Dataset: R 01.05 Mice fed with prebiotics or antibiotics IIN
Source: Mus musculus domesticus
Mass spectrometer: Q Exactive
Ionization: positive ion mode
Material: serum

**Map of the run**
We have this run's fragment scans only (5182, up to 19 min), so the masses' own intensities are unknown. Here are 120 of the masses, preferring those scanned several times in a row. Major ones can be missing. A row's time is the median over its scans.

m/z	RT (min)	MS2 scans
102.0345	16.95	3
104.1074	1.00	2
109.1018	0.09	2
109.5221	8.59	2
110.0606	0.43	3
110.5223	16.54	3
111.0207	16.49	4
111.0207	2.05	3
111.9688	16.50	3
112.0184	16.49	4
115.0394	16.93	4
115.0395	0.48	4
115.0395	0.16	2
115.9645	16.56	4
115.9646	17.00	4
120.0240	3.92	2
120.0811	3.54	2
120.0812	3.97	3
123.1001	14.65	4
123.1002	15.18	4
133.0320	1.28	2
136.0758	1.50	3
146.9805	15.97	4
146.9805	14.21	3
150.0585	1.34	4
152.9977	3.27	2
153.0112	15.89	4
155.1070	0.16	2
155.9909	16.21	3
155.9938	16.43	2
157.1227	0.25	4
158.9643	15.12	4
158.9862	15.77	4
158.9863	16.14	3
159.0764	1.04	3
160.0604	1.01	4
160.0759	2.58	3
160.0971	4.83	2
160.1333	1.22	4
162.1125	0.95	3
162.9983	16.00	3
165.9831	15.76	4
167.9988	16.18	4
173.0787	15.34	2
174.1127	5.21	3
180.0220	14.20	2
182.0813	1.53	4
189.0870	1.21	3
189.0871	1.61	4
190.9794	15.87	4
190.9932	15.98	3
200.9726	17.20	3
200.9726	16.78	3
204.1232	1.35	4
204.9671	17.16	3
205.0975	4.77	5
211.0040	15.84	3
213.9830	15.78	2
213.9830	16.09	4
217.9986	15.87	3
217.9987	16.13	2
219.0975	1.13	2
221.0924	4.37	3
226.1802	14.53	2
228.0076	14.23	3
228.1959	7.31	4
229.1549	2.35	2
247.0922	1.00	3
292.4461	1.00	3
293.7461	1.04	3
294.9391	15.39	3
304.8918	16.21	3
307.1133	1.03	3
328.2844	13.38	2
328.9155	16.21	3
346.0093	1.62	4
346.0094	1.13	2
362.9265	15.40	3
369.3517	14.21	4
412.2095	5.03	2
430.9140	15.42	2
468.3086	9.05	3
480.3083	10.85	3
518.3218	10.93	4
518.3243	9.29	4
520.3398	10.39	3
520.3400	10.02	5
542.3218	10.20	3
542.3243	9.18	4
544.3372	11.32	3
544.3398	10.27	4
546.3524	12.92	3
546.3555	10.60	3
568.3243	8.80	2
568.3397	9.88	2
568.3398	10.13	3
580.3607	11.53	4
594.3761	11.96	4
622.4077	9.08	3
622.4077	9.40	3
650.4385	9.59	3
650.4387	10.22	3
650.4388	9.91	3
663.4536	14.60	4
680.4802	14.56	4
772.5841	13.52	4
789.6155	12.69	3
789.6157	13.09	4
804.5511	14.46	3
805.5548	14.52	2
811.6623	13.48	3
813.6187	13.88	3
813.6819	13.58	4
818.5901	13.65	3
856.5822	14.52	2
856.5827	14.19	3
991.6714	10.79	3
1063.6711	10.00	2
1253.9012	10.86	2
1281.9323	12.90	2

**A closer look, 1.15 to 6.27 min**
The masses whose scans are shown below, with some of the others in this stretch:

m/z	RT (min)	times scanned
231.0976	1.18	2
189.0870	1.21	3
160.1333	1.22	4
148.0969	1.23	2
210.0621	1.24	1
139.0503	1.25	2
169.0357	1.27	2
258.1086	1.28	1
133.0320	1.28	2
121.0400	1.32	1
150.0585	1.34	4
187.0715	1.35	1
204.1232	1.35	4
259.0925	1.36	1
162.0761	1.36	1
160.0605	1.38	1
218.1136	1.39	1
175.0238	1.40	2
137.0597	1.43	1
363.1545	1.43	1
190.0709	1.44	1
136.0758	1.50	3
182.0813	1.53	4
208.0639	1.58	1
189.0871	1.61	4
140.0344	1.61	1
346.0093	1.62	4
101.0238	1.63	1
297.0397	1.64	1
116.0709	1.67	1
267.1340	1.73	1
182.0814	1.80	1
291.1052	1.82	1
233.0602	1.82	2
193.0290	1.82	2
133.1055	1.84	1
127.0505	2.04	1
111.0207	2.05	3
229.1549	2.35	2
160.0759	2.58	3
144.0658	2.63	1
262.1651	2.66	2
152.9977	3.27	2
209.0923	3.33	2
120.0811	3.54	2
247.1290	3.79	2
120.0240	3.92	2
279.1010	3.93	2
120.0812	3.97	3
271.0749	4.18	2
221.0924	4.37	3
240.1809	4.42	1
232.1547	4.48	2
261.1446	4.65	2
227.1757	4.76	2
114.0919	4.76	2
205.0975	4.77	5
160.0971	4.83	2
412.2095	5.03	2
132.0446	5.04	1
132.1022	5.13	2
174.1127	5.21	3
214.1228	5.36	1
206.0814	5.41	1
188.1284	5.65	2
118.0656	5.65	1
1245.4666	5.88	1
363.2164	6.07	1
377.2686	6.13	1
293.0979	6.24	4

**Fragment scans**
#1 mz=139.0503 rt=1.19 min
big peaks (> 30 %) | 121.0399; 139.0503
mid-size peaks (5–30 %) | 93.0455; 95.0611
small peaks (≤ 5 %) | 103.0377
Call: Likely Urocanic acid, O=C(O)C=Cc1cnc[nH]1 (C6H6N2O2, [M+H]+). Estimated probability 0.81. Likely class: Azoles.
Peaks:
  93.0455 = C5H5N2+ (CH2O2 lost)
  95.0611 = C5H7N2+ (CO2 lost)
  121.0399 = C6H5N2O+ (H2O lost)
  139.0503 = C6H7N2O2+ precursor
Chance of each structure for C6H6N2O2 [M+H]+:
  Urocanic acid, O=C(O)C=Cc1cnc[nH]1 81%
  other 19%

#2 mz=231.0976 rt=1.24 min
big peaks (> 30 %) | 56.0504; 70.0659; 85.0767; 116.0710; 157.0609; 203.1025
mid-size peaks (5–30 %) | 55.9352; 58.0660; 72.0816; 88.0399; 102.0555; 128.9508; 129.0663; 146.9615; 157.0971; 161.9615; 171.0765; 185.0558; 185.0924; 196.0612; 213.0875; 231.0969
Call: C9H15N2O5+; most likely C9H14N2O5 as [M+H]+. No structure assigned. Estimated probability 0.79. Likely class: Carboxylic acids and derivatives.
Peaks:
  56.0504 = C3H6N+
  58.0660 = C3H8N+
  70.0659 = C4H8N+
  72.0816 = C4H10N+
  85.0767 = C4H9N2+
  88.0399 = C3H6NO2+
  102.0555 = C4H8NO2+
  116.0710 = C5H10NO2+
  129.0663 = C5H9N2O2+
  157.0609 = C6H9N2O3+ (C3H6O2 lost)
  157.0971 = C7H13N2O2+ (C2H2O3 lost)
  171.0765 = C7H11N2O3+ (C2H4O2 lost)
  185.0558 = C7H9N2O4+ (C2H6O lost)
  185.0924 = C8H13N2O3+ (CH2O2 lost)
  196.0612 = C9H10NO4+ (H2O + NH3 lost)
  213.0875 = C9H13N2O4+ (H2O lost)
  231.0969 = C9H15N2O5+ precursor
Chance of each structure for C9H14N2O5 [M+H]+:
  Aspartyl-proline, NC(CC(=O)O)C(=O)N1CCCC1C(=O)O 39%
  H-Pro-Asp-OH, O=C(O)CC(NC(=O)C1CCCN1)C(=O)O 5%
  other 56%

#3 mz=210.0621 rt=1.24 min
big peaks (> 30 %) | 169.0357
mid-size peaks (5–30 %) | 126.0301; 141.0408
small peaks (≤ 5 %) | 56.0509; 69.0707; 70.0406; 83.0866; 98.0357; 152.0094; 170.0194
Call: Tentative composition C7H8N5O3+. Estimated probability 0.76.
Peaks:
  126.0301 = C4H4N3O2+ (C3H4N2O lost)
  141.0408 = C4H5N4O2+ (C3H3NO lost)
  169.0357 = C5H5N4O3+ (C2H3N lost)

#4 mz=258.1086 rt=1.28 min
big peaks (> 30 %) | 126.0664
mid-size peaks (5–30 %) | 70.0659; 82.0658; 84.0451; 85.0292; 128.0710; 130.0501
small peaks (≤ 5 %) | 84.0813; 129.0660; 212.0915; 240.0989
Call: C10H16N3O5+; most likely C10H15N3O5 as [M+H]+. No structure assigned. Estimated probability 0.97.
Peaks:
  70.0659 = C4H8N+
  82.0658 = C5H8N+
  84.0451 = C4H6NO+
  85.0292 = C4H5O2+
  126.0664 = C5H8N3O+
  130.0501 = C5H8NO3+
Chance of each structure for C10H15N3O5 [M+H]+:
  5-Methylcytidine, Cc1cn(C2OC(CO)C(O)C2O)c(=O)nc1N 25%
  N4-methylcytidine, CNc1ccn(C2OC(CO)C(O)C2O)c(=O)n1 5%
  other 70%

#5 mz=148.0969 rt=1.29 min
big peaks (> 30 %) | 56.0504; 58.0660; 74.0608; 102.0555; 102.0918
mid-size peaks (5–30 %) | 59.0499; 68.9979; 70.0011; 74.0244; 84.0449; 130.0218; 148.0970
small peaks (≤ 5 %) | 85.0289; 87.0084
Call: The ion is C6H14NO3+. Estimated probability 1.00. Likely class: Carboxylic acids and derivatives.
Peaks:
  56.0504 = C3H6N+ (C3H8O3 lost)
  58.0660 = C3H8N+ (C3H6O3 lost)
  59.0499 = C3H7O+ (C3H7NO2 lost)
  68.9979 = C3HO2+
  74.0244 = C2H4NO2+ (C4H10O lost)
  74.0608 = C3H8NO+ (C3H6O2 lost)
  84.0449 = C4H6NO+
  102.0555 = C4H8NO2+ (C2H6O lost)
  102.0918 = C5H12NO+ (CH2O2 lost)
  148.0970 = C6H14NO3+ precursor

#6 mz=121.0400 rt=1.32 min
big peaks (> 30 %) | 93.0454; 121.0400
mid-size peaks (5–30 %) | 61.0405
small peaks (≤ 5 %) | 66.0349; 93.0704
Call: Comes out with scan 1, and the two masses fit one molecule, C6H6N2O2, as [M+H]+ there and [M+H-H2O]+ here. That would make the ion C6H5N2O+.
Peaks:
  66.0349 = C4H4N+ (C2HNO lost)
  93.0454 = C5H5N2+ (CO lost)
  121.0400 = C6H5N2O+ precursor

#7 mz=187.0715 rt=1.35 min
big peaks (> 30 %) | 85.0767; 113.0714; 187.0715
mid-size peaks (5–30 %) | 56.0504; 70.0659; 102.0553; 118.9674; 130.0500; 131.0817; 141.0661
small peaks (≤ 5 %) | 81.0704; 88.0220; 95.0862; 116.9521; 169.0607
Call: C7H11N2O4+; most likely C7H10N2O4 as [M+H]+. No structure assigned. Estimated probability 0.92. Likely class: Carboxylic acids and derivatives.
Peaks:
  56.0504 = C3H6N+
  70.0659 = C4H8N+
  85.0767 = C4H9N2+
  102.0553 = C4H8NO2+ (C3H3NO2 lost)
  113.0714 = C5H9N2O+ (C2H2O3 lost)
  130.0500 = C5H8NO3+ (C2H3NO lost)
  131.0817 = C5H11N2O2+ (C2O2 lost)
  141.0661 = C6H9N2O2+ (CH2O2 lost)
  187.0715 = C7H11N2O4+ precursor
Chance of each structure for C7H10N2O4 [M+H]+:
  2-(4-methyl-2,3-dioxopiperazin-1-yl)acetic acid, CN1CCN(CC(=O)O)C(=O)C1=O 21%
  2-(4-methyl-2,5-dioxopiperazin-1-yl)acetic acid, CN1CC(=O)N(CC(=O)O)CC1=O 4%
  other 75%

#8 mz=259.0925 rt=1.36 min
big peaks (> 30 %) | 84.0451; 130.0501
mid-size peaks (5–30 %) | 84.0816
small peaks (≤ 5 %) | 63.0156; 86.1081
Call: The ion is C10H15N2O6+. Estimated probability 1.00. Likely class: Carboxylic acids and derivatives.
Peaks:
  84.0451 = C4H6NO+
  84.0816 = C5H10N+
  130.0501 = C5H8NO3+

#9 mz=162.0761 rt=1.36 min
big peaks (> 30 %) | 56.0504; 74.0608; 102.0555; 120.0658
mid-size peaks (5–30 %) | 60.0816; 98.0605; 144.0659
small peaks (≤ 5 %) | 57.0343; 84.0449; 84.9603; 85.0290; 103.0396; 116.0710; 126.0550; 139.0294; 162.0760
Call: C6H12NO4+; most likely C6H11NO4 as [M+H]+. No structure assigned. Estimated probability 0.99. Likely class: Carboxylic acids and derivatives.
Peaks:
  56.0504 = C3H6N+
  60.0816 = C3H10N+
  74.0608 = C3H8NO+ (C3H4O3 lost)
  98.0605 = C5H8NO+ (CH2O2 + H2O lost)
  102.0555 = C4H8NO2+ (C2H4O2 lost)
  116.0710 = C5H10NO2+ (CH2O2 lost)
  120.0658 = C4H10NO3+ (C2H2O lost)
  144.0659 = C6H10NO3+ (H2O lost)
  162.0760 = C6H12NO4+ precursor
Chance of each structure for C6H11NO4 [M+H]+:
  N-acetyl-threonine, CC(=O)NC(C(=O)O)C(C)O 16%
  other 84%

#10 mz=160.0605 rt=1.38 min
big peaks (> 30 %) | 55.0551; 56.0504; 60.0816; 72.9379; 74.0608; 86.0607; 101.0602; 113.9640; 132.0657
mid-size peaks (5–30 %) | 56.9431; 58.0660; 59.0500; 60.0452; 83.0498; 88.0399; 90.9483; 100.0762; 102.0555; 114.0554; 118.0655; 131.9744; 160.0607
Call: The ion is C6H10NO4+. Estimated probability 0.97. Likely class: Carboxylic acids and derivatives. Possibly formed in the source.
Peaks:
  55.0551 = C4H7+
  56.0504 = C3H6N+
  58.0660 = C3H8N+
  59.0500 = C3H7O+
  60.0452 = C2H6NO+
  60.0816 = C3H10N+ (C3O4 lost)
  74.0608 = C3H8NO+ (C3H2O3 lost)
  83.0498 = C5H7O+ (CH3NO3 lost)
  86.0607 = C4H8NO+ (C2H2O3 lost)
  88.0399 = C3H6NO2+ (C3H4O2 lost)
  101.0602 = C5H9O2+ (CHNO2 lost)
  102.0555 = C4H8NO2+ (C2H2O2 lost)
  114.0554 = C5H8NO2+ (CH2O2 lost)
  132.0657 = C5H10NO3+ (CO lost)
  160.0607 = C6H10NO4+ precursor

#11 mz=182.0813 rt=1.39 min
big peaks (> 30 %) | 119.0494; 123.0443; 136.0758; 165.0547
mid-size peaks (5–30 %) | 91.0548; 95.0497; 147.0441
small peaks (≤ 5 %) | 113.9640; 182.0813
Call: The ion is C9H12NO3+. Estimated probability 1.00. Likely class: Carboxylic acids and derivatives.
Peaks:
  91.0548 = C7H7+ (C2H5NO3 lost)
  95.0497 = C6H7O+ (C3H5NO2 lost)
  119.0494 = C8H7O+ (CH5NO2 lost)
  123.0443 = C7H7O2+ (C2H5NO lost)
  136.0758 = C8H10NO+ (CH2O2 lost)
  147.0441 = C9H7O2+ (H2O + NH3 lost)
  165.0547 = C9H9O3+ (NH3 lost)
  182.0813 = C9H12NO3+ precursor

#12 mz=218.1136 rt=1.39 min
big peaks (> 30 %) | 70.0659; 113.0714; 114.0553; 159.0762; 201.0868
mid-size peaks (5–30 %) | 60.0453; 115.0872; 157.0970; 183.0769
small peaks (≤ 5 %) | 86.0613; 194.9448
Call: [M+H]+, C8H15N3O4, CC(=O)NC(CCCNC(N)=O)C(=O)O, Acetylcitrulline [level 2]. Belongs to Organic acids and derivatives > Carboxylic acids and derivatives.
Peaks:
  60.0453 = C2H6NO+
  70.0659 = C4H8N+
  86.0613 = C4H8NO+
  113.0714 = C5H9N2O+
  114.0553 = C5H8NO2+
  115.0872 = C5H11N2O+
  157.0970 = C7H13N2O2+ (CH3NO2 lost)
  159.0762 = C6H11N2O3+ from *C(CCCNC(N)=O)C(=O)O
  183.0769 = C8H11N2O3+ (H2O + NH3 lost)

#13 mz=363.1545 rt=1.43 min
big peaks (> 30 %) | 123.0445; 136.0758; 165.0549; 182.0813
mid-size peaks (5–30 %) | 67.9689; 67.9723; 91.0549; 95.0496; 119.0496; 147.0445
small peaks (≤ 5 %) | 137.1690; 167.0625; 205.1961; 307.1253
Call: The ion is C18H23N2O6+. Estimated probability 1.00. Likely class: Carboxylic acids and derivatives.
Peaks:
  91.0549 = C7H7+
  95.0496 = C6H7O+
  119.0496 = C8H7O+
  123.0445 = C7H7O2+
  136.0758 = C8H10NO+
  147.0445 = C9H7O2+
  165.0549 = C9H9O3+
  182.0813 = C9H12NO3+

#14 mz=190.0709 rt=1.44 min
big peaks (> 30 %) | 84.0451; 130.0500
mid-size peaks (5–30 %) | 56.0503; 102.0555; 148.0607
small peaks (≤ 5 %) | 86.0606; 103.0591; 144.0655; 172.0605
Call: Putatively N-acetyl-dl-glutamic acid (C7H11NO5, [M+H]+): CC(=O)NC(CCC(=O)O)C(=O)O. Compound class: Organic acids and derivatives / Carboxylic acids and derivatives.
Peaks:
  56.0503 = C3H6N+
  84.0451 = C4H6NO+
  102.0555 = C4H8NO2+ (C3H4O3 lost)
  130.0500 = C5H8NO3+ from *CC(NC(C)=O)C(=O)O
  144.0655 = C6H10NO3+ (CH2O2 lost)
  148.0607 = C5H10NO4+ (C2H2O lost)
  172.0605 = C7H10NO4+ (H2O lost)

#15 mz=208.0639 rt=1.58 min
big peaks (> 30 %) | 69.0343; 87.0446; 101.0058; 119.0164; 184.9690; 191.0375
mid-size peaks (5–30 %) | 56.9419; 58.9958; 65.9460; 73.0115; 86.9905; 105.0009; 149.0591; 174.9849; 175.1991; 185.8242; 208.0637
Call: The ion is C7H14NO4S+. Estimated probability 1.00. Likely class: Carboxylic acids and derivatives.
Peaks:
  58.9958 = C2H3S+
  69.0343 = C4H5O+
  73.0115 = C3H5S+
  86.9905 = C3H3OS+
  87.0446 = C4H7O2+
  101.0058 = C4H5OS+
  105.0009 = C3H5O2S+
  119.0164 = C4H7O2S+ (C3H7NO2 lost)
  191.0375 = C7H11O4S+ (NH3 lost)
  208.0637 = C7H14NO4S+ precursor

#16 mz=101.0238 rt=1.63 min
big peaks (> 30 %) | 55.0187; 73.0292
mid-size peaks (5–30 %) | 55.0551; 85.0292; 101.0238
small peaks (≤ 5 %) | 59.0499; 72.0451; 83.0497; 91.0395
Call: The ion is C4H5O3+. Estimated probability 1.00.
Peaks:
  55.0187 = C3H3O+ (CH2O2 lost)
  73.0292 = C3H5O2+ (CO lost)
  101.0238 = C4H5O3+ precursor

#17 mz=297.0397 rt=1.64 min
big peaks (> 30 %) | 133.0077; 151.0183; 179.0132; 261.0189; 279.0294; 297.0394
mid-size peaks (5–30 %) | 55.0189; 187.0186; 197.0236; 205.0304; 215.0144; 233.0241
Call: C16H9O6+ fits the precursor's mass; [M+H]+ of C16H8O6. Structure not assigned.

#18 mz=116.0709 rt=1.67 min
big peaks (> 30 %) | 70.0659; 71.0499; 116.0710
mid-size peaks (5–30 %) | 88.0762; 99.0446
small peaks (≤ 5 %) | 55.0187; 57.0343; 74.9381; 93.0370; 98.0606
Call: The ion is C5H10NO2+. Estimated probability 1.00.
Peaks:
  55.0187 = C3H3O+ (C2H7NO lost)
  70.0659 = C4H8N+ (CH2O2 lost)
  71.0499 = C4H7O+ (CH3NO lost)
  88.0762 = C4H10NO+ (CO lost)
  99.0446 = C5H7O2+ (NH3 lost)
  116.0710 = C5H10NO2+ precursor

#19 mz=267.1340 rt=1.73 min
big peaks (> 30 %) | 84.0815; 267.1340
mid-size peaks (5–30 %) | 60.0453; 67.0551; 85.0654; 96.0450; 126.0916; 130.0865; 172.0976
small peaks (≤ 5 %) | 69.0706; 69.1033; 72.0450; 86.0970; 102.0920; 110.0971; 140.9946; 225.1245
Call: C13H19N2O4+; most likely C13H18N2O4 as [M+H]+. No structure assigned. Estimated probability 0.73. Likely class: Carboxylic acids and derivatives.
Peaks:
  60.0453 = C2H6NO+
  67.0551 = C5H7+
  69.0706 = C5H9+
  84.0815 = C5H10N+
  85.0654 = C5H9O+
  86.0970 = C5H12N+
  96.0450 = C5H6NO+
  102.0920 = C5H12NO+
  126.0916 = C7H12NO+
  130.0865 = C6H12NO2+
  172.0976 = C8H14NO3+ (C5H5NO lost)
  267.1340 = C13H19N2O4+ precursor
Chance of each structure for C13H18N2O4 [M+H]+:
  CC(=O)NC(CCCCn1ccc(=O)cc1)C(=O)O (in silico) 12%
  CC(=O)NC(CCCC[n+]1cccc(O)c1)C(=O)[O-] (in silico) 3%
  other 85%

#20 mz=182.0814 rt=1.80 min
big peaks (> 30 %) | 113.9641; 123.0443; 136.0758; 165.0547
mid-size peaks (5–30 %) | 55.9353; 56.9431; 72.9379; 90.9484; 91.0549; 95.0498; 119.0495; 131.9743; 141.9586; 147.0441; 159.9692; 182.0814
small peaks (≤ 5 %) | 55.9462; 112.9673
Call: [M+H]+ of C9H11NO3: Tyrosine, NC(Cc1ccc(O)cc1)C(=O)O. Estimated probability 0.93. Likely class: Carboxylic acids and derivatives.
Peaks:
  91.0549 = C7H7+ benzyl/tropylium
  95.0498 = C6H7O+ from *c1ccc(O)cc1
  119.0495 = C8H7O+ (CH5NO2 lost)
  123.0443 = C7H7O2+ (C2H5NO lost)
  136.0758 = C8H10NO+ tyrosine immonium
  147.0441 = C9H7O2+ (H2O + NH3 lost)
  165.0547 = C9H9O3+ (NH3 lost)
  182.0814 = C9H12NO3+ precursor
Chance of each structure for C9H11NO3 [M+H]+:
  Tyrosine, NC(Cc1ccc(O)cc1)C(=O)O 93%
  other 7%

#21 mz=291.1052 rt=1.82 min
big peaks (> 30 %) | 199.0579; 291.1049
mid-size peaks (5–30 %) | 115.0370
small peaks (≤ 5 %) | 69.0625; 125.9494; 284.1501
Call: The ion is C10H20NaO8+. Estimated probability 0.94. Likely class: Glycerolipids.
Peaks:
  115.0370 = C3H8NaO3+
  199.0579 = C7H12NaO5+ (C3H8O3 lost)
  291.1049 = C10H20NaO8+ precursor
Chance of each structure for C10H20O8 [M+Na]+:
  CC1(OCC(O)CO)OC(CO)C(O)C(O)C1O 16%
  COC1C(O)C(CO)OC(OCC(O)CO)C1O 10%
  COC1C(CO)OC(OCC(O)CO)C(O)C1O 7%
  COC1C(OCC(O)CO)OC(CO)C(O)C1O 5%
  CC1(O)C(O)C(CO)OC(OCC(O)CO)C1O 4%
  other 58%

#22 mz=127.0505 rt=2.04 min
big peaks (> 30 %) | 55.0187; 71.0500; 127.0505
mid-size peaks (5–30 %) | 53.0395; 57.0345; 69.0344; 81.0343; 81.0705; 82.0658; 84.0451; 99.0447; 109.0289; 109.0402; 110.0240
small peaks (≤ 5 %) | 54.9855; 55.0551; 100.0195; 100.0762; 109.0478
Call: The ion is C5H7N2O2+. Estimated probability 1.00. Likely class: Diazines.
Peaks:
  53.0395 = C4H5+ (CH2N2O2 lost)
  55.0187 = C3H3O+ (C2H4N2O lost)
  55.0551 = C4H7+ (CN2O2 lost)
  57.0345 = C3H5O+ (C2H2N2O lost)
  69.0344 = C4H5O+ (CH2N2O lost)
  71.0500 = C4H7O+ (CN2O lost)
  84.0451 = C4H6NO+ (HNCO lost)
  109.0402 = C5H5N2O+ (H2O lost)
  110.0240 = C5H4NO2+ (NH3 lost)
  127.0505 = C5H7N2O2+ precursor

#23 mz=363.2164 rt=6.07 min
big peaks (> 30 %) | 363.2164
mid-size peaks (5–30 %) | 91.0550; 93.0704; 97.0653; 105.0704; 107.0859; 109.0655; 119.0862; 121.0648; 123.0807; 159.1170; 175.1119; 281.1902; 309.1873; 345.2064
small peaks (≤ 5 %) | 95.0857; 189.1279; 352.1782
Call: [M+H]+ of C21H30O5; probably Hydrocortisone, CC12CCC(=O)C=C1CCC1C2C(O)CC2(C)C1CCC2(O)C(=O)CO or a near isomer. Estimated probability 0.74. Likely class: Steroids and steroid derivatives.
Peaks:
  91.0550 = C7H7+
  93.0704 = C7H9+
  95.0857 = C7H11+
  97.0653 = C6H9O+
  105.0704 = C8H9+
  107.0859 = C8H11+
  109.0655 = C7H9O+
  119.0862 = C9H11+
  121.0648 = C8H9O+
  123.0807 = C8H11O+
  159.1170 = C12H15+
  175.1119 = C12H15O+
  189.1279 = C13H17O+
  281.1902 = C20H25O+
  309.1873 = C21H25O2+ (3 H2O lost)
  345.2064 = C21H29O4+ (H2O lost)
  363.2164 = C21H31O5+ precursor
Chance of each structure for C21H30O5 [M+H]+:
  Hydrocortisone, CC12CCC(=O)C=C1CCC1C2C(O)CC2(C)C1CCC2(O)C(=O)CO 32%
  18-hydroxycorticosterone, CC12CCC(=O)C=C1CCC1C2C(O)CC2(CO)C(C(=O)CO)CCC12 11%
  CC12CCC(=O)C=C1CCC1C2C(O)CC2(C)C(C(O)C(=O)O)CCC12 9%
  CC12CCC(=O)C=C1CCC(C1CCC(O)(C(=O)CO)C1(C)C)C2C=O 8%
  CC1CC2C3CCC4=CC(=O)CCC4(C)C3C(O)CC2(C)C1(O)C(=O)O 7%
  other 33%

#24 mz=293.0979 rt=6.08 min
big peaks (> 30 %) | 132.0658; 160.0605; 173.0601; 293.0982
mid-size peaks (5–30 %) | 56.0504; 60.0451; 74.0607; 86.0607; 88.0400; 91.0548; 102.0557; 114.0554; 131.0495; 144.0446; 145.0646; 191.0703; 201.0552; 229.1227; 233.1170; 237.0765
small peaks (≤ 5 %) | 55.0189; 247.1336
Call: Tentatively EDTA, O=C(O)CN(CCN(CC(=O)O)CC(=O)O)CC(=O)O (C10H16N2O8, [M+H]+). Estimated probability 0.65. Likely class: Carboxylic acids and derivatives.
Peaks:
  55.0189 = C3H3O+
  56.0504 = C3H6N+
  60.0451 = C2H6NO+
  74.0607 = C3H8NO+
  86.0607 = C4H8NO+
  88.0400 = C3H6NO2+
  91.0548 = C7H7+
  102.0557 = C4H8NO2+
  114.0554 = C5H8NO2+
  131.0495 = C9H7O+
  132.0658 = C5H10NO3+
  144.0446 = C9H6NO+
  160.0605 = C6H10NO4+
  293.0982 = C10H17N2O8+ precursor
Chance of each structure for C10H16N2O8 [M+H]+:
  EDTA, O=C(O)CN(CCN(CC(=O)O)CC(=O)O)CC(=O)O 65%
  O=CC(O)N(CCN(CC(=O)O)CC(=O)O)CC(=O)O 7%
  O=COCN(CCN(COC=O)CC(=O)O)CC(=O)O 5%
  CC(=O)ON(CCN(CC(=O)O)CC(=O)O)CC(=O)O 5%
  other 18%

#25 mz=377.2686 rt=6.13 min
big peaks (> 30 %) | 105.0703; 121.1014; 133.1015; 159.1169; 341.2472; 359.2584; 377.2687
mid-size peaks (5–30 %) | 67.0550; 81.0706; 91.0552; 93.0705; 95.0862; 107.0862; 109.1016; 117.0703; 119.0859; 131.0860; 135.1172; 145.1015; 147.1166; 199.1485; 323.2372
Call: C23H37O4+; most likely C23H36O4 as [M+H]+. No structure assigned. Estimated probability 0.82. Likely class: Steroids and steroid derivatives.
Peaks:
  67.0550 = C5H7+
  81.0706 = C6H9+
  91.0552 = C7H7+
  93.0705 = C7H9+
  95.0862 = C7H11+
  105.0703 = C8H9+
  107.0862 = C8H11+
  109.1016 = C8H13+
  117.0703 = C9H9+
  119.0859 = C9H11+
  121.1014 = C9H13+
  131.0860 = C10H11+
  133.1015 = C10H13+
  135.1172 = C10H15+
  145.1015 = C11H13+
  147.1166 = C11H15+
  159.1169 = C12H15+
  199.1485 = C15H19+
  323.2372 = C23H31O+ (3 H2O lost)
  359.2584 = C23H35O3+ (H2O lost)
  377.2687 = C23H37O4+ precursor
Chance of each structure for C23H36O4 [M+H]+:
  CC(CC(=O)O)C1CCC2C3CC(O)C4CC(=O)CCC4(C)C3CCC12C 12%
  Nor-3k, 7a-COOH, CC(CC(=O)O)C1CCC2C3C(O)CC4CC(=O)CCC4(C)C3CCC12C 4%
  CC(CC(=O)O)C1CCC2C3C=CC4CC(O)CCC4(C)C3CC(O)C12C 4%
  other 80%

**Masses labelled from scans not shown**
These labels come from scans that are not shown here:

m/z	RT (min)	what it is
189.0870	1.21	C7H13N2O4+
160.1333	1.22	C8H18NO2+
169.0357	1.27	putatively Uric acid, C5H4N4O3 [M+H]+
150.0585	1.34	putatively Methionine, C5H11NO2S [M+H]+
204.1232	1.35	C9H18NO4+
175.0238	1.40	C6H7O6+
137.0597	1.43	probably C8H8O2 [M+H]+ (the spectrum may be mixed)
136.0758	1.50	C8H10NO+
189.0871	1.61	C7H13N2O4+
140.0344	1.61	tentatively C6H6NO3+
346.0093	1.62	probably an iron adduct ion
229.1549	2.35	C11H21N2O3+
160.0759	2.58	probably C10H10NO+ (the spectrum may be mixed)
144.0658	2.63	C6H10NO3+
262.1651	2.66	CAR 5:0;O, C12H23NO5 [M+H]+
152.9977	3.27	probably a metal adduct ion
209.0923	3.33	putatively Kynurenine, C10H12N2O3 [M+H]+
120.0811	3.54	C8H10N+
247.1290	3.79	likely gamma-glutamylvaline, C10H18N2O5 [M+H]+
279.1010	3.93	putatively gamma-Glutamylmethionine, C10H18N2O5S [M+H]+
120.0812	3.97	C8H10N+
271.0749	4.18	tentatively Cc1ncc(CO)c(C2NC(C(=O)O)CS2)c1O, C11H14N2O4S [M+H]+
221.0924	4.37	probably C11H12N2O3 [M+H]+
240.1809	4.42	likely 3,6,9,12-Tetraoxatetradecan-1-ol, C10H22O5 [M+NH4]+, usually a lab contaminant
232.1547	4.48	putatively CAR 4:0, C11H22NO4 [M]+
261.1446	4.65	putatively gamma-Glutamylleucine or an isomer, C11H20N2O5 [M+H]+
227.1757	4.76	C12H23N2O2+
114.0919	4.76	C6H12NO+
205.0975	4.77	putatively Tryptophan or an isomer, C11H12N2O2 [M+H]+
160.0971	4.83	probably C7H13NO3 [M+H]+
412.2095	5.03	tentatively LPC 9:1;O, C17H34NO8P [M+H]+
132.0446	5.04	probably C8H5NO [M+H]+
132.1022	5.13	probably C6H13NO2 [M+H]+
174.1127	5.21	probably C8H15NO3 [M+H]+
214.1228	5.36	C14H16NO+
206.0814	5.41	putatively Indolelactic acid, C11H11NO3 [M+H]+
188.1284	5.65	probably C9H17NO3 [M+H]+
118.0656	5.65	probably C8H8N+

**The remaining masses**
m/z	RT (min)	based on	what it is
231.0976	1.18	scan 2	probably C9H14N2O5 [M+H]+
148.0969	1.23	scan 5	C6H14NO3+
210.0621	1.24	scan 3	tentatively C7H8N5O3+
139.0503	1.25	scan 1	likely Urocanic acid, C6H6N2O2 [M+H]+
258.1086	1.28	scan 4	probably C10H15N3O5 [M+H]+
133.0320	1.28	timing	probably [M+H-NH3]+ of the molecule that gives 150.0585 (putatively Methionine)
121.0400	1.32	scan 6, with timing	probably [M+H-H2O]+ of the molecule that gives 139.0503 (likely Urocanic acid)
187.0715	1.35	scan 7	probably C7H10N2O4 [M+H]+
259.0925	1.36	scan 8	C10H15N2O6+
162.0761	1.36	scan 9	probably C6H11NO4 [M+H]+
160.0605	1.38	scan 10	C6H10NO4+
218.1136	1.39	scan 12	putatively Acetylcitrulline, C8H15N3O4 [M+H]+
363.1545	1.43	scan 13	C18H23N2O6+
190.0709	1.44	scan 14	putatively N-acetyl-dl-glutamic acid, C7H11NO5 [M+H]+
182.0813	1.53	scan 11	C9H12NO3+
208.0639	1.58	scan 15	C7H14NO4S+
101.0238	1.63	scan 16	C4H5O3+
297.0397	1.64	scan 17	probably C16H8O6 [M+H]+
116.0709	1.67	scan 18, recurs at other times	C5H10NO2+ (perhaps background, or a peak's tail)
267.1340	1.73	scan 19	probably C13H18N2O4 [M+H]+
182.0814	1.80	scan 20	Tyrosine, C9H11NO3 [M+H]+
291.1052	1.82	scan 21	C10H20NaO8+
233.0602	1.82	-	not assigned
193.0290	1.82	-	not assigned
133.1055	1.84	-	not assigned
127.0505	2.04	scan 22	C5H7N2O2+
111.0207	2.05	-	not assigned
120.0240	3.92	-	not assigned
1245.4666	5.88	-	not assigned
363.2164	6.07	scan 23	likely Hydrocortisone or an isomer, C21H30O5 [M+H]+
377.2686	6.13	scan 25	probably C23H36O4 [M+H]+
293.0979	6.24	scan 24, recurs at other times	tentatively EDTA, C10H16N2O8 [M+H]+, usually a lab contaminant (perhaps background, or a peak's tail)

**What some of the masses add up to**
- At 1.25 min, 2 masses probably come from one molecule, likely Urocanic acid (C6H6N2O2): 139.0503 [M+H]+ and 121.0400 [M+H-H2O]+.
- At 1.34 min, 2 masses probably come from one molecule, putatively Methionine (C5H11NO2S): 150.0585 [M+H]+ and 133.0320 [M+H-NH3]+.